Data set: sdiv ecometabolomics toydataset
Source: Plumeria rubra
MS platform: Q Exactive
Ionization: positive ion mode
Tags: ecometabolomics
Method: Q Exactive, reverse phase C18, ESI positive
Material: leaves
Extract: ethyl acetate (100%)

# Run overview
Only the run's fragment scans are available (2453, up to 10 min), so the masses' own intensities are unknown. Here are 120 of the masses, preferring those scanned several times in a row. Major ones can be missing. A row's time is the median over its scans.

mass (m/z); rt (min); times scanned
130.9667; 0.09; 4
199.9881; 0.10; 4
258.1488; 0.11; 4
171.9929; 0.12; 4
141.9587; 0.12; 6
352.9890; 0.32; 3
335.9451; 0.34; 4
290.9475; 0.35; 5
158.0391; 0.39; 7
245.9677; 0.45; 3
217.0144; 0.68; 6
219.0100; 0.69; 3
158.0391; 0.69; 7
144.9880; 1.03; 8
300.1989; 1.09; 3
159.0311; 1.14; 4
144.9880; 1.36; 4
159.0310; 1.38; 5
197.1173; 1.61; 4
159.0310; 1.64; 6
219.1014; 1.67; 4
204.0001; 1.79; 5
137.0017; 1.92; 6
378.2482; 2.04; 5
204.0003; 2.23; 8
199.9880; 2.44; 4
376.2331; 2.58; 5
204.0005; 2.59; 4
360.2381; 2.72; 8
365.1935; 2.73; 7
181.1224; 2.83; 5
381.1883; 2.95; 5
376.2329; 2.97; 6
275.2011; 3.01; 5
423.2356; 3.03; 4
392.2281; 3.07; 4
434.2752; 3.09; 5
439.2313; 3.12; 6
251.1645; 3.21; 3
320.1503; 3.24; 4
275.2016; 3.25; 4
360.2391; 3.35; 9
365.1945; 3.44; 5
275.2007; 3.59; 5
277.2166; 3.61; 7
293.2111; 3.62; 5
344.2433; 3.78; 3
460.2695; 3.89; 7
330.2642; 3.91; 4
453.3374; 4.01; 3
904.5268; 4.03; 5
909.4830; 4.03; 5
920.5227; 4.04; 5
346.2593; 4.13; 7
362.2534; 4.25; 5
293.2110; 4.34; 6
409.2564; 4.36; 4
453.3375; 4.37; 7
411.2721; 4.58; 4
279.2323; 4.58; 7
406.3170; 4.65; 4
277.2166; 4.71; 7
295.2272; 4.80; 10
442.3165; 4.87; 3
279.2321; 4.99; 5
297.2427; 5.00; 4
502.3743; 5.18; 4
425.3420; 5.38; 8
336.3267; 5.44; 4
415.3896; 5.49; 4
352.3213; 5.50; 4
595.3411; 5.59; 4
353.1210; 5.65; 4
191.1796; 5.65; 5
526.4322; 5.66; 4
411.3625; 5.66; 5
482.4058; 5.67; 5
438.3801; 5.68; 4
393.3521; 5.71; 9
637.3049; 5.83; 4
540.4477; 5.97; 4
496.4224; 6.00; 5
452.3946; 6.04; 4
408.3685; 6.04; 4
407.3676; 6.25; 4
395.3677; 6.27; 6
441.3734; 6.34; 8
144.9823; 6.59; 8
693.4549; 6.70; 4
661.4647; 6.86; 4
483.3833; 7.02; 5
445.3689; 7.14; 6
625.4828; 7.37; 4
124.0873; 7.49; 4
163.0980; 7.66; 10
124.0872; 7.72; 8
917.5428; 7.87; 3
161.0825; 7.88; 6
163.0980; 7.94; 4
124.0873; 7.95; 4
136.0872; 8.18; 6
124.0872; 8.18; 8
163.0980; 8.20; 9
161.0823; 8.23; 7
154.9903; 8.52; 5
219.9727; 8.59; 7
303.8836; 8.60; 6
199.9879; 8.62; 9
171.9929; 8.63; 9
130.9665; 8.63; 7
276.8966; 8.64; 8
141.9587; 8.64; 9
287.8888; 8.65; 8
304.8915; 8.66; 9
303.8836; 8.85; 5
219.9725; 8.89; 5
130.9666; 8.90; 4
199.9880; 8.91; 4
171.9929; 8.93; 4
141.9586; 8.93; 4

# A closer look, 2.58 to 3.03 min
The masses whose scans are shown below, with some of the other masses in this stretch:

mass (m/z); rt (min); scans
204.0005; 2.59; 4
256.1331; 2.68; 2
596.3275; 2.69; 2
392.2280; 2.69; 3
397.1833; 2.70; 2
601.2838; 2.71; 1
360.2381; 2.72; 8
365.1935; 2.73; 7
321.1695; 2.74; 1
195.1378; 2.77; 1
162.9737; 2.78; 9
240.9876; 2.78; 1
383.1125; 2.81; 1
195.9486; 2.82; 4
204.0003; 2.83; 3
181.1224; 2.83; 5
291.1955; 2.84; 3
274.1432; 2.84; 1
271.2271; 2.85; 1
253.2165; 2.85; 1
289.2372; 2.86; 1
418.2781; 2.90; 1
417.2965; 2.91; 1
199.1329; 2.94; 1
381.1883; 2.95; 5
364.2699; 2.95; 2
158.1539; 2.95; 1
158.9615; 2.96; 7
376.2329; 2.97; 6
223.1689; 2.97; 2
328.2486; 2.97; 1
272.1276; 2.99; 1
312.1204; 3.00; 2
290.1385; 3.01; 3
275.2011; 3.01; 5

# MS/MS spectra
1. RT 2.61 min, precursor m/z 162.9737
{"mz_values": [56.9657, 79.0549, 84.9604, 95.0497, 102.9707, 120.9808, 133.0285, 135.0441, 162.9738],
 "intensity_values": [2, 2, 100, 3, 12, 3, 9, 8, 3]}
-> Probably not a sample metabolite as such: calcium adduct ion, CaC3H7O3S+.

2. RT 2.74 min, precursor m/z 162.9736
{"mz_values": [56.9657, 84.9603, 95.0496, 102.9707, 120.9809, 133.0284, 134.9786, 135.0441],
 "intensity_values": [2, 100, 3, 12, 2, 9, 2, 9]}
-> Probably not a sample metabolite as such: calcium adduct ion, CaC3H7O3S+.

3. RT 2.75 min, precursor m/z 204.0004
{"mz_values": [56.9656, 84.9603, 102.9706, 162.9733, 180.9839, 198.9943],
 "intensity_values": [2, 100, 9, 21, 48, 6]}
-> Likely inorganic or metal-containing ion.

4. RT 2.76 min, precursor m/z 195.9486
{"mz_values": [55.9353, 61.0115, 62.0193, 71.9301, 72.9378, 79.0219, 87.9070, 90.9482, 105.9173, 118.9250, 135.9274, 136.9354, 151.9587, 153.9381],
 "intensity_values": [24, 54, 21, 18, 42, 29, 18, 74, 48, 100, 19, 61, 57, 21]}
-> Likely inorganic or metal-containing ion.

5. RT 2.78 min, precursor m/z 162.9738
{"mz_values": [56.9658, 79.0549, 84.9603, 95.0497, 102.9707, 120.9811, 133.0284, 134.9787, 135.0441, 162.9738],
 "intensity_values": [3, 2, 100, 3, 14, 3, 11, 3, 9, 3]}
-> Probably not a sample metabolite as such: calcium adduct ion, CaC3H7O3S+.

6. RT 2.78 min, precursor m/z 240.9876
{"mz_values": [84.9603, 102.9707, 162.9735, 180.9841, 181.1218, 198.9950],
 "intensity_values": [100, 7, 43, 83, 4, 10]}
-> Likely inorganic or metal-containing ion.

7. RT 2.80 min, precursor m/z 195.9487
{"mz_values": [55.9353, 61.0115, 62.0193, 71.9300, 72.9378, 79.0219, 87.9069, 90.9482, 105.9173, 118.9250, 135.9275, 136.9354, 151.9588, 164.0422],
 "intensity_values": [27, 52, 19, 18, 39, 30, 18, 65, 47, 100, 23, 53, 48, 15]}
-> Likely inorganic or metal-containing ion.

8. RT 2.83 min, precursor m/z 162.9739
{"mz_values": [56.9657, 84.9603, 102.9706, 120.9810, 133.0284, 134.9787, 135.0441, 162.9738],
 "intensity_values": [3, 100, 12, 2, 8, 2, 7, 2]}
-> Probably not a sample metabolite as such: calcium adduct ion, CaC3H7O3S+.

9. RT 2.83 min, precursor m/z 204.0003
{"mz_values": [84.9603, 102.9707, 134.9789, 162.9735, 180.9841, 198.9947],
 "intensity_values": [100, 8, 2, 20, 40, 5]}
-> Likely inorganic or metal-containing ion.

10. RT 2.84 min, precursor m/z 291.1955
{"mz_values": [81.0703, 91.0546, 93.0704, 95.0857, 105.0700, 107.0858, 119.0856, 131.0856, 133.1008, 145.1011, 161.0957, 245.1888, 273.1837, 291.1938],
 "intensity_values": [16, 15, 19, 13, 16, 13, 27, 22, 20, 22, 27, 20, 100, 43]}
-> Composition C18H27O3+; not identified further.
Fragment ions: 81.0703 C6H9+ | 91.0546 C7H7+ | 93.0704 C7H9+ | 95.0857 C7H11+ | 105.0700 C8H9+ | 107.0858 C8H11+ | 119.0856 C9H11+ | 131.0856 C10H11+ | 133.1008 C10H13+ | 145.1011 C11H13+ | 161.0957 C11H13O+ | 291.1938 precursor

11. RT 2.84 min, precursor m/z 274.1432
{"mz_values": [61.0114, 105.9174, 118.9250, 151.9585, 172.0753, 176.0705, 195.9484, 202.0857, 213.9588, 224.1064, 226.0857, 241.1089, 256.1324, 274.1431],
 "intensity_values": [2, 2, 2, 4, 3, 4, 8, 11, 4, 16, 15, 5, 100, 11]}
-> Ion C16H20NO3+, likely [M+H]+ of C16H19NO3; structure open. Likely class: Quinolines and derivatives.
Fragment ions: 202.0857 C12H12NO2+ | 224.1064 C15H14NO+ | 226.0857 C14H12NO2+ | 256.1324 C16H18NO2+ | 274.1431 precursor
Chance of each structure for C16H19NO3 [M+H]+: COc1c(C=CC(C)(C)O)c(=O)n(C)c2ccccc12 45% | other 55%

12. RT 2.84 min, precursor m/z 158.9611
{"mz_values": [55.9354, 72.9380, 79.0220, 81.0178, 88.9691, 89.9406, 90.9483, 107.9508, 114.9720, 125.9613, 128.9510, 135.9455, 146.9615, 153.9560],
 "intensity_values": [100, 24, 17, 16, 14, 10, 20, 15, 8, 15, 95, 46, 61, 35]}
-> Likely inorganic or metal-containing ion.

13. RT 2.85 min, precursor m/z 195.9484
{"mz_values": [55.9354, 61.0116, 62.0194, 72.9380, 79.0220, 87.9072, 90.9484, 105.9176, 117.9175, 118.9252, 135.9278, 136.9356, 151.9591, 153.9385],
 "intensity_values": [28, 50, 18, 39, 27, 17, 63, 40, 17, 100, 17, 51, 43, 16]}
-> Likely inorganic or metal-containing ion.

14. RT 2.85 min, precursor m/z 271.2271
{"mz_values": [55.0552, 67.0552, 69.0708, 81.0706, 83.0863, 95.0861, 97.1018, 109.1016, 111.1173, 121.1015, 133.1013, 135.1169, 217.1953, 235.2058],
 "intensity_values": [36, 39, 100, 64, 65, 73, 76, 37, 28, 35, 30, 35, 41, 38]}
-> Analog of FA 16:1; mass difference +15.9949, +O. So [M+H]+ of C16H30O3. Most simply an extra oxygen (hydroxylated or oxidized form), position undetermined. The formula is firmer than the structure.
Fragment ions: 55.0552 C4H7+ | 67.0552 C5H7+ | 69.0708 C5H9+ | 81.0706 C6H9+ | 83.0863 C6H11+ | 95.0861 C7H11+ | 97.1018 C7H13+ | 109.1016 C8H13+ | 111.1173 C8H15+ | 121.1015 C9H13+ | 135.1169 C10H15+

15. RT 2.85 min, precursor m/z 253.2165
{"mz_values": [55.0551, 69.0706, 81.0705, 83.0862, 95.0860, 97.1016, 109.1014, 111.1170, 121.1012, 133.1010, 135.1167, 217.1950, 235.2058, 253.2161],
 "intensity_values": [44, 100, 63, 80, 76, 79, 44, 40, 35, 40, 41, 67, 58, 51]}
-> Appears at about the same time as scan 14, and the two masses fit one molecule, C16H30O3, as [M+H]+ there and [M+H-H2O]+ here. That would make the ion C16H29O2+.
Fragment ions: 55.0551 C4H7+ | 69.0706 C5H9+ | 81.0705 C6H9+ | 83.0862 C6H11+ | 95.0860 C7H11+ | 97.1016 C7H13+ | 109.1014 C8H13+ | 111.1170 C8H15+ | 121.1012 C9H13+ | 133.1010 C10H13+ | 135.1167 C10H15+ | 217.1950 C16H25+ | 235.2058 C16H27O+ | 253.2161 precursor

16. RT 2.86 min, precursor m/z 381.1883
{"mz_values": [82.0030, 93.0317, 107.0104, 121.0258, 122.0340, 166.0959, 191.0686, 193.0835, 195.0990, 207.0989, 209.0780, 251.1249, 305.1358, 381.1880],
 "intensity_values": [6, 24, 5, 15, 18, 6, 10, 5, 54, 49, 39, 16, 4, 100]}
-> Ion C18H30NaO7+, likely [M+Na]+ of C18H30O7; structure open.
Fragment ions: 93.0317 C4H6NaO+ | 107.0104 C4H4NaO2+ | 121.0258 C5H6NaO2+ | 191.0686 C9H12NaO3+ | 193.0835 C9H14NaO3+ | 195.0990 C9H16NaO3+ | 207.0989 C10H16NaO3+ | 209.0780 C9H14NaO4+ | 251.1249 C12H20NaO4+ | 305.1358 C15H22NaO5+ | 381.1880 precursor

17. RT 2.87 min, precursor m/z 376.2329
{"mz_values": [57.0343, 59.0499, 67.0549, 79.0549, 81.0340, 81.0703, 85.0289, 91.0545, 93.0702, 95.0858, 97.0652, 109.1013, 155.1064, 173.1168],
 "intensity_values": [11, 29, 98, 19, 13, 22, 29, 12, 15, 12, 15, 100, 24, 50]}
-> Comes out with scan 16, and together they fit one molecule, C18H30O7, as [M+Na]+ there and [M+NH4]+ here. So this ion is probably C18H34NO7+.
Fragment ions: 57.0343 C3H5O+ | 59.0499 C3H7O+ | 67.0549 C5H7+ | 79.0549 C6H7+ | 81.0340 C5H5O+ | 81.0703 C6H9+ | 85.0289 C4H5O2+ | 91.0545 C7H7+ | 93.0702 C7H9+ | 95.0858 C7H11+ | 97.0652 C6H9O+ | 109.1013 C8H13+ | 155.1064 C9H15O2+ | 173.1168 C9H17O3+

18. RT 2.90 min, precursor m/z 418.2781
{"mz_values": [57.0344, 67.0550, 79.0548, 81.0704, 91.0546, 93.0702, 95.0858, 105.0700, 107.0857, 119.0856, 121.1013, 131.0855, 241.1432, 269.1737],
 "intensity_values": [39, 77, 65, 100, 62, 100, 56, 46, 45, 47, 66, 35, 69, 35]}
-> Ion C21H40NO7+, likely [M+NH4]+ of C21H36O7; structure open.
Fragment ions: 57.0344 C3H5O+ | 67.0550 C5H7+ | 79.0548 C6H7+ | 81.0704 C6H9+ | 91.0546 C7H7+ | 93.0702 C7H9+ | 95.0858 C7H11+ | 105.0700 C8H9+ | 107.0857 C8H11+ | 119.0856 C9H11+ | 121.1013 C9H13+ | 131.0855 C10H11+ | 241.1432 C13H21O4+ | 269.1737 C15H25O4+

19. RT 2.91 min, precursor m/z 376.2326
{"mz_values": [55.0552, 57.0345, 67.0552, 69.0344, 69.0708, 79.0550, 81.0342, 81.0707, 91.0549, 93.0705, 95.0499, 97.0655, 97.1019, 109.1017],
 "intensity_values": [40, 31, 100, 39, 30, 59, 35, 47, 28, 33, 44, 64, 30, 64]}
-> Comes out with scan 16, and the two masses fit one molecule, C18H30O7, as [M+Na]+ there and [M+NH4]+ here. The ion is then C18H34NO7+.
Fragment ions: 55.0552 C4H7+ | 57.0345 C3H5O+ | 67.0552 C5H7+ | 69.0344 C4H5O+ | 69.0708 C5H9+ | 79.0550 C6H7+ | 81.0342 C5H5O+ | 81.0707 C6H9+ | 91.0549 C7H7+ | 93.0705 C7H9+ | 95.0499 C6H7O+ | 97.0655 C6H9O+ | 97.1019 C7H13+ | 109.1017 C8H13+

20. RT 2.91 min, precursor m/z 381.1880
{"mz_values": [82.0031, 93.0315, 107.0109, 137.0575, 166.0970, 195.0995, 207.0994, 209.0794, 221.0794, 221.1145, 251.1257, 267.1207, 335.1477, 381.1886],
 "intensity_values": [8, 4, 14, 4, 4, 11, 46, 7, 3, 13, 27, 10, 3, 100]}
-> Ion C18H30NaO7+, likely [M+Na]+ of C18H30O7; structure open.
Fragment ions: 93.0315 C4H6NaO+ | 107.0109 C4H4NaO2+ | 137.0575 C6H10NaO2+ | 195.0995 C9H16NaO3+ | 207.0994 C10H16NaO3+ | 209.0794 C9H14NaO4+ | 221.0794 C10H14NaO4+ | 221.1145 C11H18NaO3+ | 251.1257 C12H20NaO4+ | 267.1207 C12H20NaO5+ | 335.1477 C16H24NaO6+ | 381.1886 precursor

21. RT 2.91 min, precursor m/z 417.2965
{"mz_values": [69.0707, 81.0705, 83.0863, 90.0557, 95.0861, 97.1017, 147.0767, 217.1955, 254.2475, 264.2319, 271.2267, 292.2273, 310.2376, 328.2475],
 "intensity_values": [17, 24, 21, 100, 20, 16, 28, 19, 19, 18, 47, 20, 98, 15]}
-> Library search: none. Ranked ion formulas (unconfirmed): C21H41N2O6+, score 0.45. Low-mass fragments fit 147.0767 C5H11N2O3+, 97.1017 C7H13+, 95.0861 C7H11+, 90.0557 C3H8NO2+, 83.0863 C6H11+, 81.0705 C6H9+, 69.0707 C5H9+.

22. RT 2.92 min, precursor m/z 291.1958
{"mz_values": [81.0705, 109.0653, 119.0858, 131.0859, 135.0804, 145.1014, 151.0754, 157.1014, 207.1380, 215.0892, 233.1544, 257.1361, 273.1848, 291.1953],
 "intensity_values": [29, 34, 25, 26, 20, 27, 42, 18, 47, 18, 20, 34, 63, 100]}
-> Composition C18H27O3+; not identified further.
Fragment ions: 81.0705 C6H9+ | 109.0653 C7H9O+ | 119.0858 C9H11+ | 131.0859 C10H11+ | 135.0804 C9H11O+ | 145.1014 C11H13+ | 151.0754 C9H11O2+ | 157.1014 C12H13+ | 207.1380 C13H19O2+ | 233.1544 C15H21O2+ | 273.1848 C18H25O2+ | 291.1953 precursor

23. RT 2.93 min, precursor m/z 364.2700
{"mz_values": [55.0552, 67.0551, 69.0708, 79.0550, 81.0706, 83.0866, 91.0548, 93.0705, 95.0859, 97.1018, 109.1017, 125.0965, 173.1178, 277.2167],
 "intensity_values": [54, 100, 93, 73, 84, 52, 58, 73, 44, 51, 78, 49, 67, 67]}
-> Ion C18H38NO6+, likely [M+NH4]+ of C18H34O6; structure open.
Fragment ions: 55.0552 C4H7+ | 67.0551 C5H7+ | 69.0708 C5H9+ | 79.0550 C6H7+ | 81.0706 C6H9+ | 83.0866 C6H11+ | 91.0548 C7H7+ | 93.0705 C7H9+ | 95.0859 C7H11+ | 97.1018 C7H13+ | 109.1017 C8H13+ | 125.0965 C8H13O+ | 173.1178 C9H17O3+

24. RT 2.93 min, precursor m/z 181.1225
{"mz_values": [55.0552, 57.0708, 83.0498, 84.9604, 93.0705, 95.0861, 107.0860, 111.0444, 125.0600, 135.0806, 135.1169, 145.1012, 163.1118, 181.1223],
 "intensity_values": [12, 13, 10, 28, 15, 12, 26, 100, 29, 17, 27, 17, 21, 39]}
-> Composition C11H17O2+; not identified further.
Fragment ions: 55.0552 C4H7+ | 57.0708 C4H9+ | 83.0498 C5H7O+ | 93.0705 C7H9+ | 95.0861 C7H11+ | 107.0860 C8H11+ | 111.0444 C6H7O2+ | 125.0600 C7H9O2+ | 135.0806 C9H11O+ | 135.1169 C10H15+ | 145.1012 C11H13+ | 163.1118 C11H15O+ | 181.1223 precursor

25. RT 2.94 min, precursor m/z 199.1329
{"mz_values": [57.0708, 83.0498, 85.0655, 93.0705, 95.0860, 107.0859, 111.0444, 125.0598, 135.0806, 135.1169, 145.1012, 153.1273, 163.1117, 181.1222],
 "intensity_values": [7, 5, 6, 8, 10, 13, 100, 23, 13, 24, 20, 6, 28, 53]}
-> Composition C11H19O3+; not identified further.
Fragment ions: 57.0708 C4H9+ | 83.0498 C5H7O+ | 85.0655 C5H9O+ | 93.0705 C7H9+ | 95.0860 C7H11+ | 107.0859 C8H11+ | 111.0444 C6H7O2+ | 125.0598 C7H9O2+ | 135.0806 C9H11O+ | 135.1169 C10H15+ | 145.1012 C11H13+ | 153.1273 C10H17O+ | 163.1117 C11H15O+ | 181.1222 C11H17O2+

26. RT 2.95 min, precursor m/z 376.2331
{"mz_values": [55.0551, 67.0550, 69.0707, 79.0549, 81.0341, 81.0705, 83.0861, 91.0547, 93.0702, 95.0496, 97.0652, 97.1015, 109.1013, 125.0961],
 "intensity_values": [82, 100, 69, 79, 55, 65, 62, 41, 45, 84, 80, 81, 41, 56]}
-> Appears at about the same time as scan 16, and the two masses fit one molecule, C18H30O7, as [M+Na]+ there and [M+NH4]+ here. That would make the ion C18H34NO7+.
Fragment ions: 55.0551 C4H7+ | 67.0550 C5H7+ | 69.0707 C5H9+ | 79.0549 C6H7+ | 81.0341 C5H5O+ | 81.0705 C6H9+ | 83.0861 C6H11+ | 91.0547 C7H7+ | 93.0702 C7H9+ | 95.0496 C6H7O+ | 97.0652 C6H9O+ | 97.1015 C7H13+ | 109.1013 C8H13+ | 125.0961 C8H13O+

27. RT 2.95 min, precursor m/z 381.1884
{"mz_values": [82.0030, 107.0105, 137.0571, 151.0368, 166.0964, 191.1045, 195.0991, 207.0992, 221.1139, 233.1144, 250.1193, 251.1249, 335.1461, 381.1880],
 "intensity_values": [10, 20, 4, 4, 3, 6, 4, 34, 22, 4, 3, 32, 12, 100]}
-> Ion C18H30NaO7+, likely [M+Na]+ of C18H30O7; structure open.
Fragment ions: 107.0105 C4H4NaO2+ | 137.0571 C6H10NaO2+ | 151.0368 C6H8NaO3+ | 191.1045 C10H16NaO2+ | 195.0991 C9H16NaO3+ | 207.0992 C10H16NaO3+ | 221.1139 C11H18NaO3+ | 233.1144 C12H18NaO3+ | 251.1249 C12H20NaO4+ | 335.1461 C16H24NaO6+ | 381.1880 precursor

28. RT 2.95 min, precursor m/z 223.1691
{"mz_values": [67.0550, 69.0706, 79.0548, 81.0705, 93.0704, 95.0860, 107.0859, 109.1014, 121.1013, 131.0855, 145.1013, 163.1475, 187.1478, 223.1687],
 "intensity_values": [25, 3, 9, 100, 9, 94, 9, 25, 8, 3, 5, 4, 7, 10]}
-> Composition C14H23O2+; not identified further.
Fragment ions: 67.0550 C5H7+ | 79.0548 C6H7+ | 81.0705 C6H9+ | 93.0704 C7H9+ | 95.0860 C7H11+ | 107.0859 C8H11+ | 109.1014 C8H13+ | 121.1013 C9H13+ | 145.1013 C11H13+ | 187.1478 C14H19+ | 223.1687 precursor

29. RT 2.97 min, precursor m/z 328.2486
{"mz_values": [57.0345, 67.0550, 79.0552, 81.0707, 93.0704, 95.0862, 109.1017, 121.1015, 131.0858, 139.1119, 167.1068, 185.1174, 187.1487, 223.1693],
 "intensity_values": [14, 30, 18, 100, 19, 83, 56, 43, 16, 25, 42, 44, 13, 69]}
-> Ion C18H34NO4+, likely [M+NH4]+ of C18H30O4; structure open.
Fragment ions: 57.0345 C3H5O+ | 67.0550 C5H7+ | 79.0552 C6H7+ | 81.0707 C6H9+ | 93.0704 C7H9+ | 95.0862 C7H11+ | 109.1017 C8H13+ | 121.1015 C9H13+ | 131.0858 C10H11+ | 139.1119 C9H15O+ | 167.1068 C10H15O2+ | 185.1174 C10H17O3+ | 223.1693 C14H23O2+

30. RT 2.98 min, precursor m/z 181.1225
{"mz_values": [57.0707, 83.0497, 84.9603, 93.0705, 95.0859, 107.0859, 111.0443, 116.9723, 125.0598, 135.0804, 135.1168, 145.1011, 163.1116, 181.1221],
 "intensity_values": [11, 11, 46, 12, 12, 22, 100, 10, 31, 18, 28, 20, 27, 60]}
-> Composition C11H17O2+; not identified further.
Fragment ions: 57.0707 C4H9+ | 83.0497 C5H7O+ | 93.0705 C7H9+ | 95.0859 C7H11+ | 107.0859 C8H11+ | 111.0443 C6H7O2+ | 125.0598 C7H9O2+ | 135.0804 C9H11O+ | 135.1168 C10H15+ | 145.1011 C11H13+ | 163.1116 C11H15O+ | 181.1221 precursor

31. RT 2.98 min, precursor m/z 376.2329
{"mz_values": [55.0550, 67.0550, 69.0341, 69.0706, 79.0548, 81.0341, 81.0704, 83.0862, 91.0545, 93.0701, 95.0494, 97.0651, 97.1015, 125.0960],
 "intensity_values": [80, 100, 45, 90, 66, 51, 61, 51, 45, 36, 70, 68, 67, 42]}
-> Comes out with scan 16, and the two masses fit one molecule, C18H30O7, as [M+Na]+ there and [M+NH4]+ here. That would make the ion C18H34NO7+.
Fragment ions: 55.0550 C4H7+ | 67.0550 C5H7+ | 69.0341 C4H5O+ | 69.0706 C5H9+ | 79.0548 C6H7+ | 81.0341 C5H5O+ | 81.0704 C6H9+ | 83.0862 C6H11+ | 91.0545 C7H7+ | 93.0701 C7H9+ | 95.0494 C6H7O+ | 97.0651 C6H9O+ | 97.1015 C7H13+ | 125.0960 C8H13O+

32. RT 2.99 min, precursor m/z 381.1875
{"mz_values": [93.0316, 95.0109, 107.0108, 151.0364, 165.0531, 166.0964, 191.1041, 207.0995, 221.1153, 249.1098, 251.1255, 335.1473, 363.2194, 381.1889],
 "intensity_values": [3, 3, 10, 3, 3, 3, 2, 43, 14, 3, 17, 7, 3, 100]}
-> Ion C18H30NaO7+, likely [M+Na]+ of C18H30O7; structure open.
Fragment ions: 93.0316 C4H6NaO+ | 95.0109 C3H4NaO2+ | 107.0108 C4H4NaO2+ | 151.0364 C6H8NaO3+ | 165.0531 C7H10NaO3+ | 191.1041 C10H16NaO2+ | 207.0995 C10H16NaO3+ | 221.1153 C11H18NaO3+ | 249.1098 C12H18NaO4+ | 251.1255 C12H20NaO4+ | 335.1473 C16H24NaO6+ | 381.1889 precursor

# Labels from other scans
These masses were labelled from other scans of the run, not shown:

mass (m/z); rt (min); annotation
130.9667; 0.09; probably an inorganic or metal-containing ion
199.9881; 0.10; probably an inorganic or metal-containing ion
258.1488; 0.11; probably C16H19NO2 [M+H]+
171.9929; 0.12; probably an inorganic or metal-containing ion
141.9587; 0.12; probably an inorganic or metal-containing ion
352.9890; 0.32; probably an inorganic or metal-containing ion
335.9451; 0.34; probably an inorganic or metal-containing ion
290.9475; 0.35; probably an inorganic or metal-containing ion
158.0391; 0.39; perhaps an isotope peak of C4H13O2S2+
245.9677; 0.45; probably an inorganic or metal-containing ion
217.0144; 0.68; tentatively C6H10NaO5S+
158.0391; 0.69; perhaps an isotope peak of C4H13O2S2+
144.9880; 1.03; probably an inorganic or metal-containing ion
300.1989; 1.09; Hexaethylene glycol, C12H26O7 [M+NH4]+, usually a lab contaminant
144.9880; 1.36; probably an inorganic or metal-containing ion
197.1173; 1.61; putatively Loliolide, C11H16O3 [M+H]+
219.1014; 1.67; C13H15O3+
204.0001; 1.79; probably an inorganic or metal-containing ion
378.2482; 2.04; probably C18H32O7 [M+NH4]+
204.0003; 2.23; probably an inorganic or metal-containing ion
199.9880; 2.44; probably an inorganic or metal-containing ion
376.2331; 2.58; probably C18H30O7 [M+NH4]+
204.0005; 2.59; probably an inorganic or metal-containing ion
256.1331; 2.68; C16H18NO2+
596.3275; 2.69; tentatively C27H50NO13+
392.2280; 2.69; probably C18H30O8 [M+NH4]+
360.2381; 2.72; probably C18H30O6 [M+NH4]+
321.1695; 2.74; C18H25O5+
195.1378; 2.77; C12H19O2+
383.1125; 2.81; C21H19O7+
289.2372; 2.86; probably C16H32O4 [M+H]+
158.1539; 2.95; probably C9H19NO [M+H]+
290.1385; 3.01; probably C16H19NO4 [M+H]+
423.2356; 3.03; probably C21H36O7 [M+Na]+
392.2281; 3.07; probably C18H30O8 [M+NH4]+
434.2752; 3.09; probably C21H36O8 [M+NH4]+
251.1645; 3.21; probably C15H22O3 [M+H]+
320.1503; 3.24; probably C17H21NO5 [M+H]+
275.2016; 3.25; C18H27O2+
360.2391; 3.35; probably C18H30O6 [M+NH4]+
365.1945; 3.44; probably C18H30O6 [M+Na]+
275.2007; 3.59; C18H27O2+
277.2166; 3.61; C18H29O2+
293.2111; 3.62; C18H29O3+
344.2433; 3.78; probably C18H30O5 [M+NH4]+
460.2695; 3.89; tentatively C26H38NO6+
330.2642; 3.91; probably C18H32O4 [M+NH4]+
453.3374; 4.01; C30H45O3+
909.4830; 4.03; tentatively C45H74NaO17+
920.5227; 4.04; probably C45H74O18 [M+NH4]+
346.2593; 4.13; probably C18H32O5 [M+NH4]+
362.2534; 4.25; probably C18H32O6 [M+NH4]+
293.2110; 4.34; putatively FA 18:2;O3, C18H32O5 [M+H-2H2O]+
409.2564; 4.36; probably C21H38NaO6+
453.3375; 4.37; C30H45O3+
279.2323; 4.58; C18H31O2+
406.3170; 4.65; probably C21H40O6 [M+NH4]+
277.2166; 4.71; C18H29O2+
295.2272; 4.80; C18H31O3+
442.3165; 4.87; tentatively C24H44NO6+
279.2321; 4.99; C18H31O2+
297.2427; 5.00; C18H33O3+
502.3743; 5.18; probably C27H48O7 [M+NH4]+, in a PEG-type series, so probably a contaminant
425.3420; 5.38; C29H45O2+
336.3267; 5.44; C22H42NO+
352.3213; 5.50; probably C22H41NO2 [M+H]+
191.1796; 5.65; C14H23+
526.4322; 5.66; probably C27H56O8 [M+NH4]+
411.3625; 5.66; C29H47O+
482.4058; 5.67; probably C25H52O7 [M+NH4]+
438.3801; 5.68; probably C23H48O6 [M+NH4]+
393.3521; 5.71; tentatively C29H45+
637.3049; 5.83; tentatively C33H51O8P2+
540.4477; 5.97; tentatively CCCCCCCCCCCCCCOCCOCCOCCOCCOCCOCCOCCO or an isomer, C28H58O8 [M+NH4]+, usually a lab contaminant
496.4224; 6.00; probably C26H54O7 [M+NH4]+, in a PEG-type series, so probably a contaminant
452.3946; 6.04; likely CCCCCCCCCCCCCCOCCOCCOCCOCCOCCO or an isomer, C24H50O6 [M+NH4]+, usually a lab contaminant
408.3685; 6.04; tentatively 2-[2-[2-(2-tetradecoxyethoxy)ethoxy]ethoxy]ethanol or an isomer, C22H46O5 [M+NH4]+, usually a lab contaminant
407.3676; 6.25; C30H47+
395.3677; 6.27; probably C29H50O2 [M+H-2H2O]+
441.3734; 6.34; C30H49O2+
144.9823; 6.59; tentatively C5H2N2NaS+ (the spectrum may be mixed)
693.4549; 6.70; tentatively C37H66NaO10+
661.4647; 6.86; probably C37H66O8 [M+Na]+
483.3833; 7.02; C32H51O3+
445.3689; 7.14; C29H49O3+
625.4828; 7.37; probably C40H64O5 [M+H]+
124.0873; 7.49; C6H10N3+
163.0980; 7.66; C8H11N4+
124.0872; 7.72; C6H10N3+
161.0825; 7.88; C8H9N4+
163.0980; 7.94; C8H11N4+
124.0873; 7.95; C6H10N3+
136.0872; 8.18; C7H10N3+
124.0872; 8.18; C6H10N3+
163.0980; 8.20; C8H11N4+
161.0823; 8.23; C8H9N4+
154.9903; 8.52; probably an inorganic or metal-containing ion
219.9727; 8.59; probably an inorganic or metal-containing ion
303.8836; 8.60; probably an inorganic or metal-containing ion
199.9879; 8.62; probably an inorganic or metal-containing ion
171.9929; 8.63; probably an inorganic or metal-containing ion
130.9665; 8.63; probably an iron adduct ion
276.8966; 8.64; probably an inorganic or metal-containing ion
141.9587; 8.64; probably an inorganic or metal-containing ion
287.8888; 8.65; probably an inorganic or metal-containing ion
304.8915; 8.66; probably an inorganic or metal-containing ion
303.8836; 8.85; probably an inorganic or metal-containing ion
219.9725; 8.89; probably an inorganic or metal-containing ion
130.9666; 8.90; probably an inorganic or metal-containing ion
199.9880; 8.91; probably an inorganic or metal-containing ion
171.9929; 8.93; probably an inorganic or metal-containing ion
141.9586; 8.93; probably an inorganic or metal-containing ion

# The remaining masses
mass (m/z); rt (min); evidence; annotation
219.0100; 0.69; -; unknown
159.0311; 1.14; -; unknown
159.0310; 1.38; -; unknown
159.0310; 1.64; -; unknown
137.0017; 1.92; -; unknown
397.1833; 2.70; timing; probably [M+Na]+ of the molecule that gives 392.2280 (C18H30O8)
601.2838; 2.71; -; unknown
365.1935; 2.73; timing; probably [M+Na]+ of the molecule that gives 360.2381 (C18H30O6)
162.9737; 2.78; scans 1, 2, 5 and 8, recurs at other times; probably a calcium adduct ion (perhaps background, or a peak's tail)
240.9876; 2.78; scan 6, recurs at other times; probably an inorganic or metal-containing ion (perhaps background, or a peak's tail)
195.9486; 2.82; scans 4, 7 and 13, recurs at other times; probably an inorganic or metal-containing ion (perhaps background, or a peak's tail)
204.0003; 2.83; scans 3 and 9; probably an inorganic or metal-containing ion
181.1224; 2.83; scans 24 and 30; C11H17O2+
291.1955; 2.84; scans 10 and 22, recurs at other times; C18H27O3+ (perhaps background, or a peak's tail)
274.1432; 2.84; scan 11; probably C16H19NO3 [M+H]+
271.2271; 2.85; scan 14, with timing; probably [M+H-H2O]+ of the molecule that gives 289.2372 (C16H32O4)
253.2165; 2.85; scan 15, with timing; probably [M+H-2H2O]+ of the molecule that gives 289.2372 (C16H32O4)
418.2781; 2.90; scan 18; probably C21H36O7 [M+NH4]+
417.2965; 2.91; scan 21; unknown
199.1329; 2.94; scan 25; C11H19O3+
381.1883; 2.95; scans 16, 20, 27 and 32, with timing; probably [M+Na]+ of the molecule that gives 376.2329 (C18H30O7)
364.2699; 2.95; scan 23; probably C18H34O6 [M+NH4]+
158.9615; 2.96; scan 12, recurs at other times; probably an inorganic or metal-containing ion (perhaps background, or a peak's tail)
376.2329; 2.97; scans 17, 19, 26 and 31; probably C18H30O7 [M+NH4]+
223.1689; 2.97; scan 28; C14H23O2+
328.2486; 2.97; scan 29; probably C18H30O4 [M+NH4]+
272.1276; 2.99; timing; probably [M+H-H2O]+ of the molecule that gives 290.1385 (C16H19NO4)
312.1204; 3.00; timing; probably [M+Na]+ of the molecule that gives 290.1385 (C16H19NO4)
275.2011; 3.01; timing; probably [M+H-2H2O]+ of the molecule that gives 328.2486 (C18H30O4)
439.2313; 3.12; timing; probably [M+Na]+ of the molecule that gives 434.2752 (C21H36O8)
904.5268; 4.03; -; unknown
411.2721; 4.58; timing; probably [M+Na]+ of the molecule that gives 406.3170 (C21H40O6)
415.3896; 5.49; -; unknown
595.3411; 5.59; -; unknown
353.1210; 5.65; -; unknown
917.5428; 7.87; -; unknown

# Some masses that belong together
- At 2.69 min, 2 masses probably come from one molecule, C18H30O8: 392.2280 [M+NH4]+ and 397.1833 [M+Na]+.
- At 2.72 min, 2 masses probably come from one molecule, C18H30O6: 360.2381 [M+NH4]+ and 365.1935 [M+Na]+.
- At 2.86 min, 3 masses probably come from one molecule, C16H32O4: 289.2372 [M+H]+, 271.2271 [M+H-H2O]+ and 253.2165 [M+H-2H2O]+.
- At 2.97 min, 2 masses probably come from one molecule, C18H30O7: 376.2329 [M+NH4]+ and 381.1883 [M+Na]+.
- At 2.97 min, 2 masses probably come from one molecule, C18H30O4: 328.2486 [M+NH4]+ and 275.2011 [M+H-2H2O]+.
- At 3.01 min, 3 masses probably come from one molecule, C16H19NO4: 290.1385 [M+H]+, 312.1204 [M+Na]+ and 272.1276 [M+H-H2O]+.
- At 3.09 min, 2 masses probably come from one molecule, C21H36O8: 434.2752 [M+NH4]+ and 439.2313 [M+Na]+.
- At 4.65 min, 2 masses probably come from one molecule, C21H40O6: 406.3170 [M+NH4]+ and 411.2721 [M+Na]+.